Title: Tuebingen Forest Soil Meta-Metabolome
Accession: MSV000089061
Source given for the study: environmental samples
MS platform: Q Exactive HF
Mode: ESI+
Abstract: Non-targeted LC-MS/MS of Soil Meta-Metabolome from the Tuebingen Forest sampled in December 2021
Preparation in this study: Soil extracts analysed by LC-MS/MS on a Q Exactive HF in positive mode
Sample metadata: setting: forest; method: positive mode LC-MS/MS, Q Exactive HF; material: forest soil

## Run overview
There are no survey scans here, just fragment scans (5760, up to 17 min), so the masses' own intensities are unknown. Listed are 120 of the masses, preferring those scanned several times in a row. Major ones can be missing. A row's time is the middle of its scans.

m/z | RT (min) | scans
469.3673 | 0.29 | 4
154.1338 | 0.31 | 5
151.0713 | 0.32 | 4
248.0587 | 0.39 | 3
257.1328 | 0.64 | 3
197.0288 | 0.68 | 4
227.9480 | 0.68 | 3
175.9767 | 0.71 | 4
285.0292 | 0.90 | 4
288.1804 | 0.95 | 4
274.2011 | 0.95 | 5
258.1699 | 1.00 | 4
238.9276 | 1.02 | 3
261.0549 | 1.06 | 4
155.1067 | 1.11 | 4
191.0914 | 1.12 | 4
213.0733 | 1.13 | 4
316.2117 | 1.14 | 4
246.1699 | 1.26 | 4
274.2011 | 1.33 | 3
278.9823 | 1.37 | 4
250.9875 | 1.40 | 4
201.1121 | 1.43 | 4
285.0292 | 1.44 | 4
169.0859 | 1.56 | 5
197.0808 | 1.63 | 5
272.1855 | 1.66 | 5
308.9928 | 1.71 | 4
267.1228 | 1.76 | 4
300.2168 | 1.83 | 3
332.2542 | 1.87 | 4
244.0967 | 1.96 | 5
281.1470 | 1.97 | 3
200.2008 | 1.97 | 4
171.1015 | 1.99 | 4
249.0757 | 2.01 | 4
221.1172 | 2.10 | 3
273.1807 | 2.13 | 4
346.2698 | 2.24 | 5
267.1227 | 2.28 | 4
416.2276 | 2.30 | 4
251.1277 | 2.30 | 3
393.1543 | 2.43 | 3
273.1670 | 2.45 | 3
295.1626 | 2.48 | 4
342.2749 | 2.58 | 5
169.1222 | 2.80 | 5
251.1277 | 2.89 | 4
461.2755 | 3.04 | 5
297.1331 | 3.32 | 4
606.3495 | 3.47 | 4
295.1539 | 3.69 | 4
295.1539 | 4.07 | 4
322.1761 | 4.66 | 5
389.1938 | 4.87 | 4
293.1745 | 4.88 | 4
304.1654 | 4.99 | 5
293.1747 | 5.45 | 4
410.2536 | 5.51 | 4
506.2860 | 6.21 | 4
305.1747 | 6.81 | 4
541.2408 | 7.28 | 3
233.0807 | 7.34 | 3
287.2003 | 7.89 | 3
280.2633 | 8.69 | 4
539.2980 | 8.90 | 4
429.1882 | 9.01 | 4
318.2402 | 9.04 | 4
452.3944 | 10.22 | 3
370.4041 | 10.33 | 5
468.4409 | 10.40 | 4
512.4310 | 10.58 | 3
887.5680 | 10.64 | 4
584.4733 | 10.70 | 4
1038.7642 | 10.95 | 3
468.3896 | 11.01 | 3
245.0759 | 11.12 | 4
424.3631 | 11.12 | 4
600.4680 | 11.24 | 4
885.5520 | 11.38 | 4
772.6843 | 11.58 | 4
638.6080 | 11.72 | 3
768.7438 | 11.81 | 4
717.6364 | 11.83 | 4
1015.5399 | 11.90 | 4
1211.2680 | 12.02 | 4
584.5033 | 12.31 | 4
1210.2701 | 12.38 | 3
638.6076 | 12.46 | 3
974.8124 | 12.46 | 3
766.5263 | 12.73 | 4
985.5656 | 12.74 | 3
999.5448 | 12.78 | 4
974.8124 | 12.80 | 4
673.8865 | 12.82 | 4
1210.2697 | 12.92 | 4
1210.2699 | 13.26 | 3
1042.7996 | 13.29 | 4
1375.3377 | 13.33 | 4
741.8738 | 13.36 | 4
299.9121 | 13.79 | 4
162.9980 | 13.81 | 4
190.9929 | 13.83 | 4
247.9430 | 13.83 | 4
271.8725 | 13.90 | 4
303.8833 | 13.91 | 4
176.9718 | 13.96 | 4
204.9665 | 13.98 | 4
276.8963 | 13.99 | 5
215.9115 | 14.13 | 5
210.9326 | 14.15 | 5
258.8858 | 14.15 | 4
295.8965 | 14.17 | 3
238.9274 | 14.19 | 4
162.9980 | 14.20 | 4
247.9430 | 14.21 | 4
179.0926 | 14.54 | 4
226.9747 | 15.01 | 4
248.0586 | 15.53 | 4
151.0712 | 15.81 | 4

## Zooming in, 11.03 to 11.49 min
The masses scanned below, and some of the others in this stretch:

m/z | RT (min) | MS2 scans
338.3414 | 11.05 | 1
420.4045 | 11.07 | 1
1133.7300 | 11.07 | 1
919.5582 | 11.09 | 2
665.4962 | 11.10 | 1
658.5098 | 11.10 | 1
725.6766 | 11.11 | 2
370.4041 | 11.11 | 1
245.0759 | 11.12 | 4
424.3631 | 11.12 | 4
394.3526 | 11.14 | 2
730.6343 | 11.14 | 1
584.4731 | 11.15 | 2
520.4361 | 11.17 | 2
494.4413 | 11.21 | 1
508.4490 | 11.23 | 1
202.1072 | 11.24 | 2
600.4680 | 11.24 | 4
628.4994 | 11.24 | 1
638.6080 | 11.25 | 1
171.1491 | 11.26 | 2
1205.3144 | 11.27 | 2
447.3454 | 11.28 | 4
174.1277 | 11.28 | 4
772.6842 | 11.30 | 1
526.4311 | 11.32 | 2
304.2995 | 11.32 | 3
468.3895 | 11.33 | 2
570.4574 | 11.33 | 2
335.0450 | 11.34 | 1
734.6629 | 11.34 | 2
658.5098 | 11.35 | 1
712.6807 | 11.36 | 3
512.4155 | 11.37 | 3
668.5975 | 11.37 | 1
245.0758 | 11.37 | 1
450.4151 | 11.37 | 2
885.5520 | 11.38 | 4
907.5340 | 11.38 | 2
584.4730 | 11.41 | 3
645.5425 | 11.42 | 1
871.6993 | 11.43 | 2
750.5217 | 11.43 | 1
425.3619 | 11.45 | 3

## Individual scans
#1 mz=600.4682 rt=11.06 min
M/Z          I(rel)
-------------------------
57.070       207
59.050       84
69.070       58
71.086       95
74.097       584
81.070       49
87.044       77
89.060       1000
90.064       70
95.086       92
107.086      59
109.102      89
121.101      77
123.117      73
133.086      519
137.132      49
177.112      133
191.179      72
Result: The ion is C30H66NO10+. Class: Organooxygen compounds.
Peak assignments: 57.070 C4H9+; 59.050 C3H7O+; 69.070 C5H9+; 71.086 C5H11+; 81.070 C6H9+; 87.044 C4H7O2+; 89.060 C4H9O2+; 95.086 C7H11+; 107.086 C8H11+; 109.102 C8H13+; 123.117 C9H15+; 137.132 C10H17+; 177.112 C8H17O4+

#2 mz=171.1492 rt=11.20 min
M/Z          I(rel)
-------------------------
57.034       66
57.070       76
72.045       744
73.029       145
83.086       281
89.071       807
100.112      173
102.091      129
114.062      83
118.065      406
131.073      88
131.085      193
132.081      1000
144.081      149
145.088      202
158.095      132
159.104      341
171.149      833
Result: Likely formula C9H18N2O ([M+H]+, ion C9H19N2O+).

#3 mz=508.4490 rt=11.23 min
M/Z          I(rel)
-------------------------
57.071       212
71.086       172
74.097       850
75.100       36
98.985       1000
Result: Formula candidates: C28H63NO4P+, score 0.71. Under C28H63NO4P+: assigned product ions: 98.985 H4O4P+, 74.097 C4H12N+, 71.086 C5H11+, 57.071 C4H9+.

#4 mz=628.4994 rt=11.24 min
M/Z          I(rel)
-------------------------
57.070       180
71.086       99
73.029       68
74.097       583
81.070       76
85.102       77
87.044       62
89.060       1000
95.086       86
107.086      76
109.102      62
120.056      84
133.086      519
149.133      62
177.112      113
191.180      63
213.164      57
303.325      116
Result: Ion formula probably C32H70NO10+. Class: Organooxygen compounds.
Peak assignments: 57.070 C4H9+; 71.086 C5H11+; 73.029 C3H5O2+; 81.070 C6H9+; 85.102 C6H13+; 87.044 C4H7O2+; 89.060 C4H9O2+; 95.086 C7H11+; 107.086 C8H11+; 109.102 C8H13+; 149.133 C11H17+; 177.112 C8H17O4+; 191.180 C14H23+; 213.164 C16H21+

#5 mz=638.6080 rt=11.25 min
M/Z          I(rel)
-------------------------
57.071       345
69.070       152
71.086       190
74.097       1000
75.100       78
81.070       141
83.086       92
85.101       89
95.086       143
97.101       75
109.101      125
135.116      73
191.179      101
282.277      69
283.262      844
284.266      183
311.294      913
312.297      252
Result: Ion formula probably C40H80NO4+.

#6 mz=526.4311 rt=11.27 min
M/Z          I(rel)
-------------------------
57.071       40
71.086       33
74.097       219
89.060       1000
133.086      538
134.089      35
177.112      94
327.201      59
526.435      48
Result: Ion formula probably C27H60NO8+. Class: Organooxygen compounds.

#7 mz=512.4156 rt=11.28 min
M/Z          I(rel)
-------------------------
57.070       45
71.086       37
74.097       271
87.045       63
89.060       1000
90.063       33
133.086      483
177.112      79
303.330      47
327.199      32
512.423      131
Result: Ion formula probably C26H58NO8+. Class: Organooxygen compounds.
Peak assignments: 57.070 C4H9+; 87.045 C4H7O2+; 89.060 C4H9O2+; 177.112 C8H17O4+; 512.423 C26H58NO8+ precursor

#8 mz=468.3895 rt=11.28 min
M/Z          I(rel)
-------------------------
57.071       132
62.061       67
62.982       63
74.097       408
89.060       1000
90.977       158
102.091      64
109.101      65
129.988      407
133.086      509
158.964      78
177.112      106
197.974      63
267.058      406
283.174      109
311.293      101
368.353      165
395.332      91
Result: Ion formula probably C24H54NO7+.
Peak assignments: 57.071 C4H9+; 109.101 C8H13+; 368.353 C23H46NO2+

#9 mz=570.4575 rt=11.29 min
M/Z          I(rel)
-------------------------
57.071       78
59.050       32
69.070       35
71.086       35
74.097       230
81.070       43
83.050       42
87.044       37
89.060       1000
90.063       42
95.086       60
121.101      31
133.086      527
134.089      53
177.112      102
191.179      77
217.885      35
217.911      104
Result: Ion formula probably C29H64NO9+. Class: Organooxygen compounds.
Peak assignments: 57.071 C4H9+; 81.070 C6H9+; 83.050 C5H7O+; 89.060 C4H9O2+; 95.086 C7H11+; 177.112 C8H17O4+; 191.179 C14H23+

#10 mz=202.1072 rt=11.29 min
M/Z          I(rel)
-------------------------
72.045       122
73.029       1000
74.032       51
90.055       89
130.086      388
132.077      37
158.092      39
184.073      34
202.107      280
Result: The ion is C9H16NO4+.
Peak assignments: 72.045 C3H6NO+; 73.029 C3H5O2+; 90.055 C3H8NO2+; 130.086 C6H12NO2+ loss of C3H4O2; 202.107 C9H16NO4+ precursor

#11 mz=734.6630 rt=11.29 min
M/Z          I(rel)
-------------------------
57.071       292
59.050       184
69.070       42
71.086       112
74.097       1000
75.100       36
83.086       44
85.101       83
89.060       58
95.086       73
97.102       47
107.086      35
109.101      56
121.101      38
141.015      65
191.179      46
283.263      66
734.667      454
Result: Probably Cer 44:0;O4, C44H89NO5, as [M+Na]+. This ion alone may not settle the call.
Peak assignments: 57.071 C4H9+; 59.050 C3H7O+; 69.070 C5H9+; 71.086 C5H11+; 74.097 C4H12N+; 83.086 C6H11+; 85.101 C6H13+; 95.086 C7H11+; 97.102 C7H13+; 109.101 C8H13+; 141.015 C4H6NaO4+; 191.179 C14H23+; 734.667 C44H89NNaO5+ precursor

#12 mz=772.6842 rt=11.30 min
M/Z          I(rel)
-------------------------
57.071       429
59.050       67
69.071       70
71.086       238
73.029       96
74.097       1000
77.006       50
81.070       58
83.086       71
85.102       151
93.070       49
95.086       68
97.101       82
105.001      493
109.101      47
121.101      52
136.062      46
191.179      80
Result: Fragments with one fitting formula: 97.101 C7H13+, 95.086 C7H11+, 85.102 C6H13+, 83.086 C6H11+, 81.070 C6H9+, 74.097 C4H12N+, 73.029 C3H5O2+, 71.086 C5H11+, 59.050 C3H7O+, 57.071 C4H9+.

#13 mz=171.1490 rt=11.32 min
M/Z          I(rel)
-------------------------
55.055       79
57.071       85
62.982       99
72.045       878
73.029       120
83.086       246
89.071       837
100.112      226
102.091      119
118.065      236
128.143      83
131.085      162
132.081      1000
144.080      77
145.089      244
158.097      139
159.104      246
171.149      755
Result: Likely formula C9H18N2O ([M+H]+, ion C9H19N2O+).
Peak assignments: 55.055 C4H7+; 57.071 C4H9+; 72.045 C3H6NO+ loss of C6H13N; 83.086 C6H11+ loss of C3H8N2O; 89.071 C3H9N2O+ loss of C6H10; 100.112 C6H14N+ loss of C3H5NO; 102.091 C5H12NO+ loss of C4H7N; 128.143 C8H18N+ loss of HNCO; 171.149 C9H19N2O+ precursor
Chance of each structure for C9H18N2O [M+H]+: 3-Cyclohexyl-1,1-dimethylurea, CN(C)C(=O)NC1CCCCC1 (0.16); not listed (0.84)

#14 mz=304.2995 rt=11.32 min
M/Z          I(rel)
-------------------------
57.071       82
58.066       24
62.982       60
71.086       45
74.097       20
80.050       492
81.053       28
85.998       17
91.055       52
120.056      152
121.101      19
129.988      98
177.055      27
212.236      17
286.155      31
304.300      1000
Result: Tentatively Cetylpyridinium, CCCCCCCCCCCCCCCC[n+]1ccccc1 or a related isomer (C21H38N, [M]+). Class: Pyridines and derivatives.
Peak assignments: 57.071 C4H9+; 58.066 C3H8N+; 71.086 C5H11+; 74.097 C4H12N+; 80.050 C5H6N+; 91.055 C7H7+; 304.300 C21H38N+ precursor

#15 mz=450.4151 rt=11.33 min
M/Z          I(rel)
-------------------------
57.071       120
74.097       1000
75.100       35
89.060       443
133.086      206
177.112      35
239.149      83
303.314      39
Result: Ion formula probably C25H56NO5+.
Peak assignments: 57.071 C4H9+

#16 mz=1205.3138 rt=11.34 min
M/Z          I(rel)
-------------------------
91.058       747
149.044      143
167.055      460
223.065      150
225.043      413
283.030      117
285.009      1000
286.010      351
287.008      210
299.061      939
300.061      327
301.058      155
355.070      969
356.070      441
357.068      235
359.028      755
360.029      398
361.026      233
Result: Reads as siloxane background ion.

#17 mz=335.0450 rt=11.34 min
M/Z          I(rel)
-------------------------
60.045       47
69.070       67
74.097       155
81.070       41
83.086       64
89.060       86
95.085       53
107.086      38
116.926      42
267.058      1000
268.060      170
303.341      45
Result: Fragments with one fitting formula: 89.060 C4H9O2+, 83.086 C6H11+, 74.097 C4H12N+, 69.070 C5H9+.

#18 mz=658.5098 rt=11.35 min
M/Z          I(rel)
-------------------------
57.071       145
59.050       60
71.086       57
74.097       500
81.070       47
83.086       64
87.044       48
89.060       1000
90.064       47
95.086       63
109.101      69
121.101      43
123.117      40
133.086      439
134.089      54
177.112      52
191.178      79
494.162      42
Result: The ion is C33H72NO11+. Class: Organooxygen compounds. A better scan would help confirm this.
Peak assignments: 57.071 C4H9+; 59.050 C3H7O+; 71.086 C5H11+; 81.070 C6H9+; 83.086 C6H11+; 87.044 C4H7O2+; 89.060 C4H9O2+; 95.086 C7H11+; 109.101 C8H13+; 123.117 C9H15+; 177.112 C8H17O4+

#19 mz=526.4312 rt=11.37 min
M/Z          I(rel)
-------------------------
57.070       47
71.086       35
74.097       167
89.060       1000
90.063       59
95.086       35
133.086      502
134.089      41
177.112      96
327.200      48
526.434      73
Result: Ion formula probably C27H60NO8+. Class: Organooxygen compounds.
Peak assignments: 57.070 C4H9+; 526.434 C27H60NO8+ precursor
Chance of each structure for C27H56O8 [M+NH4]+: CCCCCCCCCCCCCOCCOCCOCCOCCOCCOCCOCCO (0.24); CC(C)CCCCCCCCCCOCCOCCOCCOCCOCCOCCOCCO (0.03); CCCCCCCCCCCC(C)OCCOCCOCCOCCOCCOCCOCCO (in silico) (0.03); not listed (0.70)

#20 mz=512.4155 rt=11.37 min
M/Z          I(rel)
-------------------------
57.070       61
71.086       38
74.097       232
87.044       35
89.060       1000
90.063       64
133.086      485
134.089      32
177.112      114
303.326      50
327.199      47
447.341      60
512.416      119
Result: Ion formula probably C26H58NO8+. Class: Organooxygen compounds.
Peak assignments: 57.070 C4H9+; 89.060 C4H9O2+; 177.112 C8H17O4+; 512.416 C26H58NO8+ precursor

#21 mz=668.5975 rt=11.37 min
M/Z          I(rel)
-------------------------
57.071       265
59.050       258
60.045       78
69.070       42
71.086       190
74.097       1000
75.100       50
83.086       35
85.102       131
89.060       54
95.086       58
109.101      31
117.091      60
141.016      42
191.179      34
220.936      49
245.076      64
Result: Formula candidates: C44H78NO3+, score 0.84. Under C44H78NO3+: fragment formulas: 117.091 C6H13O2+, 95.086 C7H11+, 85.102 C6H13+, 71.086 C5H11+, 69.070 C5H9+, 59.050 C3H7O+, 57.071 C4H9+.

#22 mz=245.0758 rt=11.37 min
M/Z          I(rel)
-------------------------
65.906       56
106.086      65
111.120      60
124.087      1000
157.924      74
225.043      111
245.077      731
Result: Fragments with one fitting formula: 124.087 C6H10N3+, 106.086 C4H12NO2+.

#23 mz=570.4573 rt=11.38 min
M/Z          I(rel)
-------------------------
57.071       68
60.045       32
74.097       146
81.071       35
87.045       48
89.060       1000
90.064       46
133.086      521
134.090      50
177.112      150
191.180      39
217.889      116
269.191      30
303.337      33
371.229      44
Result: Likely formula C29H60O9 ([M+NH4]+, ion C29H64NO9+). Class: Organooxygen compounds.
Peak assignments: 57.071 C4H9+; 87.045 C4H7O2+; 89.060 C4H9O2+; 177.112 C8H17O4+; 371.229 C16H35O9+
Chance of each structure for C29H60O9 [M+NH4]+: CCCCCCCCCCCCCOCCOCCOCCOCCOCCOCCOCCOCCO (0.19); not listed (0.81)

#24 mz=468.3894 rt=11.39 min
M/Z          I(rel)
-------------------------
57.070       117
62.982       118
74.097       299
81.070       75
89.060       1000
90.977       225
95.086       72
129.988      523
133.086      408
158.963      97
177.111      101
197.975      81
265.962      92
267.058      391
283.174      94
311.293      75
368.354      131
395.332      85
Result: Ion formula probably C24H54NO7+.
Peak assignments: 57.070 C4H9+; 81.070 C6H9+; 95.086 C7H11+; 368.354 C23H46NO2+

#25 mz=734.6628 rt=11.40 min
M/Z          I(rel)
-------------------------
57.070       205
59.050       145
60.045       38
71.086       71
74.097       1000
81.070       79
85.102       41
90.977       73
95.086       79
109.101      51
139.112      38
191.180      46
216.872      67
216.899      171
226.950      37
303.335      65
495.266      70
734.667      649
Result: Probably Cer 44:0;O4, C44H89NO5, as [M+Na]+. This ion alone may not settle the call.
Peak assignments: 57.070 C4H9+; 59.050 C3H7O+; 71.086 C5H11+; 74.097 C4H12N+; 81.070 C6H9+; 85.102 C6H13+; 95.086 C7H11+; 109.101 C8H13+; 191.180 C14H23+; 734.667 C44H89NNaO5+ precursor

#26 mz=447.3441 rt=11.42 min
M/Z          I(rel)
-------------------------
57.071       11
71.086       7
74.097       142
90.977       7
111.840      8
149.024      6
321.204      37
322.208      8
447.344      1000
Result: The ion is C26H48NaO4+. This ion alone may not settle the call.

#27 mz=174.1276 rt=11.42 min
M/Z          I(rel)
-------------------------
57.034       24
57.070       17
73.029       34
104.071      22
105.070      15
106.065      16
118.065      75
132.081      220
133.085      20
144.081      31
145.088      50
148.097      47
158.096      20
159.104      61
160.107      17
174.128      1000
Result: Likely 2,2,4-Trimethyl-1,2-dihydroquinoline, CC1=CC(C)(C)Nc2ccccc21 (C12H15N, [M+H]+). Class: Quinolines and derivatives.
Peak assignments: 57.070 C4H9+; 105.070 C8H9+ loss of C4H7N; 106.065 C7H8N+ loss of C5H8; 118.065 C8H8N+ loss of C4H8; 132.081 C9H10N+ loss of C3H6; 144.081 C10H10N+ loss of C2H6; 158.096 C11H12N+ loss of CH4; 159.104 C11H13N+•; 174.128 C12H16N+ precursor
Chance of each structure for C12H15N [M+H]+: 2,2,4-Trimethyl-1,2-dihydroquinoline, CC1=CC(C)(C)Nc2ccccc21 (0.84); not listed (0.16)

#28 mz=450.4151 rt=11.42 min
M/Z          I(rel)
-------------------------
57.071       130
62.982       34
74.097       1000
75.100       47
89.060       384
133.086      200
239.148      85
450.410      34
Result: Ion formula probably C25H56NO5+.
Peak assignments: 57.071 C4H9+

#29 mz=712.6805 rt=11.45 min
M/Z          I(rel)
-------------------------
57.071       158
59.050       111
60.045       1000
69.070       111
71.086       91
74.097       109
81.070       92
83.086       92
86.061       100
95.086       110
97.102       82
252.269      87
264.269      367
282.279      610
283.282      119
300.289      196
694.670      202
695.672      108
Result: Likely formula C44H89NO5 ([M+H]+, ion C44H90NO5+). Class: Sphingolipids.
Peak assignments: 57.071 C4H9+; 59.050 C3H7O+; 60.045 C2H6NO+; 69.070 C5H9+; 71.086 C5H11+; 74.097 C4H12N+; 81.070 C6H9+; 83.086 C6H11+; 86.061 C4H8NO+; 95.086 C7H11+; 97.102 C7H13+; 252.269 C17H34N+; 264.269 C18H34N+; 282.279 C18H36NO+; 694.670 C44H88NO4+ loss of H2O

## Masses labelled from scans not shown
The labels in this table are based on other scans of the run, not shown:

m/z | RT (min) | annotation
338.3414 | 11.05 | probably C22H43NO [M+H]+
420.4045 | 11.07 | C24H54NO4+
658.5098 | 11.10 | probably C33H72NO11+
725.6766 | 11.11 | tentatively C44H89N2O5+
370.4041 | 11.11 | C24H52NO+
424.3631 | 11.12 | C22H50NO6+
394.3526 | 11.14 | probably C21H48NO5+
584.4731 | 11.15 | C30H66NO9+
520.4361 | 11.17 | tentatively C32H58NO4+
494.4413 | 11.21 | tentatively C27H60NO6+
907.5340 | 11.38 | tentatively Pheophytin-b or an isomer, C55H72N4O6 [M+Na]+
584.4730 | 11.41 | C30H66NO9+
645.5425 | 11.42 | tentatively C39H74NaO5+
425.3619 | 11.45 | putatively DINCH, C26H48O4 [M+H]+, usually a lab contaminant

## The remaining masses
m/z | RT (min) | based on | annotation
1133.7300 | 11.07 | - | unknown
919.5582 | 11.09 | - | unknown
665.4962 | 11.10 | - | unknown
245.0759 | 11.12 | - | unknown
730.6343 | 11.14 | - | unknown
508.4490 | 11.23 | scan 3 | unknown
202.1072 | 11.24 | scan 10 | C9H16NO4+
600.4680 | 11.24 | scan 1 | C30H66NO10+
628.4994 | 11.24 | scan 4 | tentatively C32H70NO10+
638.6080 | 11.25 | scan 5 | tentatively C40H80NO4+
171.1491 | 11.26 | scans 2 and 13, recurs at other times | probably C9H18N2O [M+H]+ (perhaps background, or a peak's tail)
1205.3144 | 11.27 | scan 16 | probably a siloxane background ion
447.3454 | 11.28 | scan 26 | probably C26H48NaO4+
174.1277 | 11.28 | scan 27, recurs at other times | likely 2,2,4-Trimethyl-1,2-dihydroquinoline, C12H15N [M+H]+, usually a lab contaminant (perhaps background, or a peak's tail)
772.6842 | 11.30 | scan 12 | unknown
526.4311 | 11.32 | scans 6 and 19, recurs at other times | tentatively C27H60NO8+ (perhaps background, or a peak's tail)
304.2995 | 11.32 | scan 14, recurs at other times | tentatively Cetylpyridinium or an isomer, C21H38N [M]+, usually a lab contaminant (perhaps background, or a peak's tail)
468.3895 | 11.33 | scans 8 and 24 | tentatively C24H54NO7+
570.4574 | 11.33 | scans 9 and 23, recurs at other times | probably C29H60O9 [M+NH4]+ (perhaps background, or a peak's tail)
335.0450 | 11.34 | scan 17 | unknown
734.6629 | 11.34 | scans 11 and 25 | likely Cer 44:0;O4, C44H89NO5 [M+Na]+
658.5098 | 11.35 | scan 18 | probably C33H72NO11+
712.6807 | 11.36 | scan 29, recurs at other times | probably C44H89NO5 [M+H]+ (perhaps background, or a peak's tail)
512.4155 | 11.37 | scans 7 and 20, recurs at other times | tentatively C26H58NO8+ (perhaps background, or a peak's tail)
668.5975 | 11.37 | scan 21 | unknown
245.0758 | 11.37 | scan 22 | unknown
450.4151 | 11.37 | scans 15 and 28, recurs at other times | tentatively C25H56NO5+ (perhaps background, or a peak's tail)
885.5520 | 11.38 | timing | probably [M+H]+ of the molecule that gives 907.5340 (tentatively Pheophytin-b or an isomer)
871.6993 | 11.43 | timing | probably [2M+Na]+ of the molecule that gives 425.3619 (putatively DINCH), usually a lab contaminant
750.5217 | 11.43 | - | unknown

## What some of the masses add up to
- At 11.38 min, 2 masses probably come from one molecule, tentatively Pheophytin-b or an isomer (C55H72N4O6): 907.5340 [M+Na]+ and 885.5520 [M+H]+.
- At 11.45 min, 2 masses probably come from one molecule, putatively DINCH (C26H48O4), usually a lab contaminant: 425.3619 [M+H]+ and 871.6993 [2M+Na]+.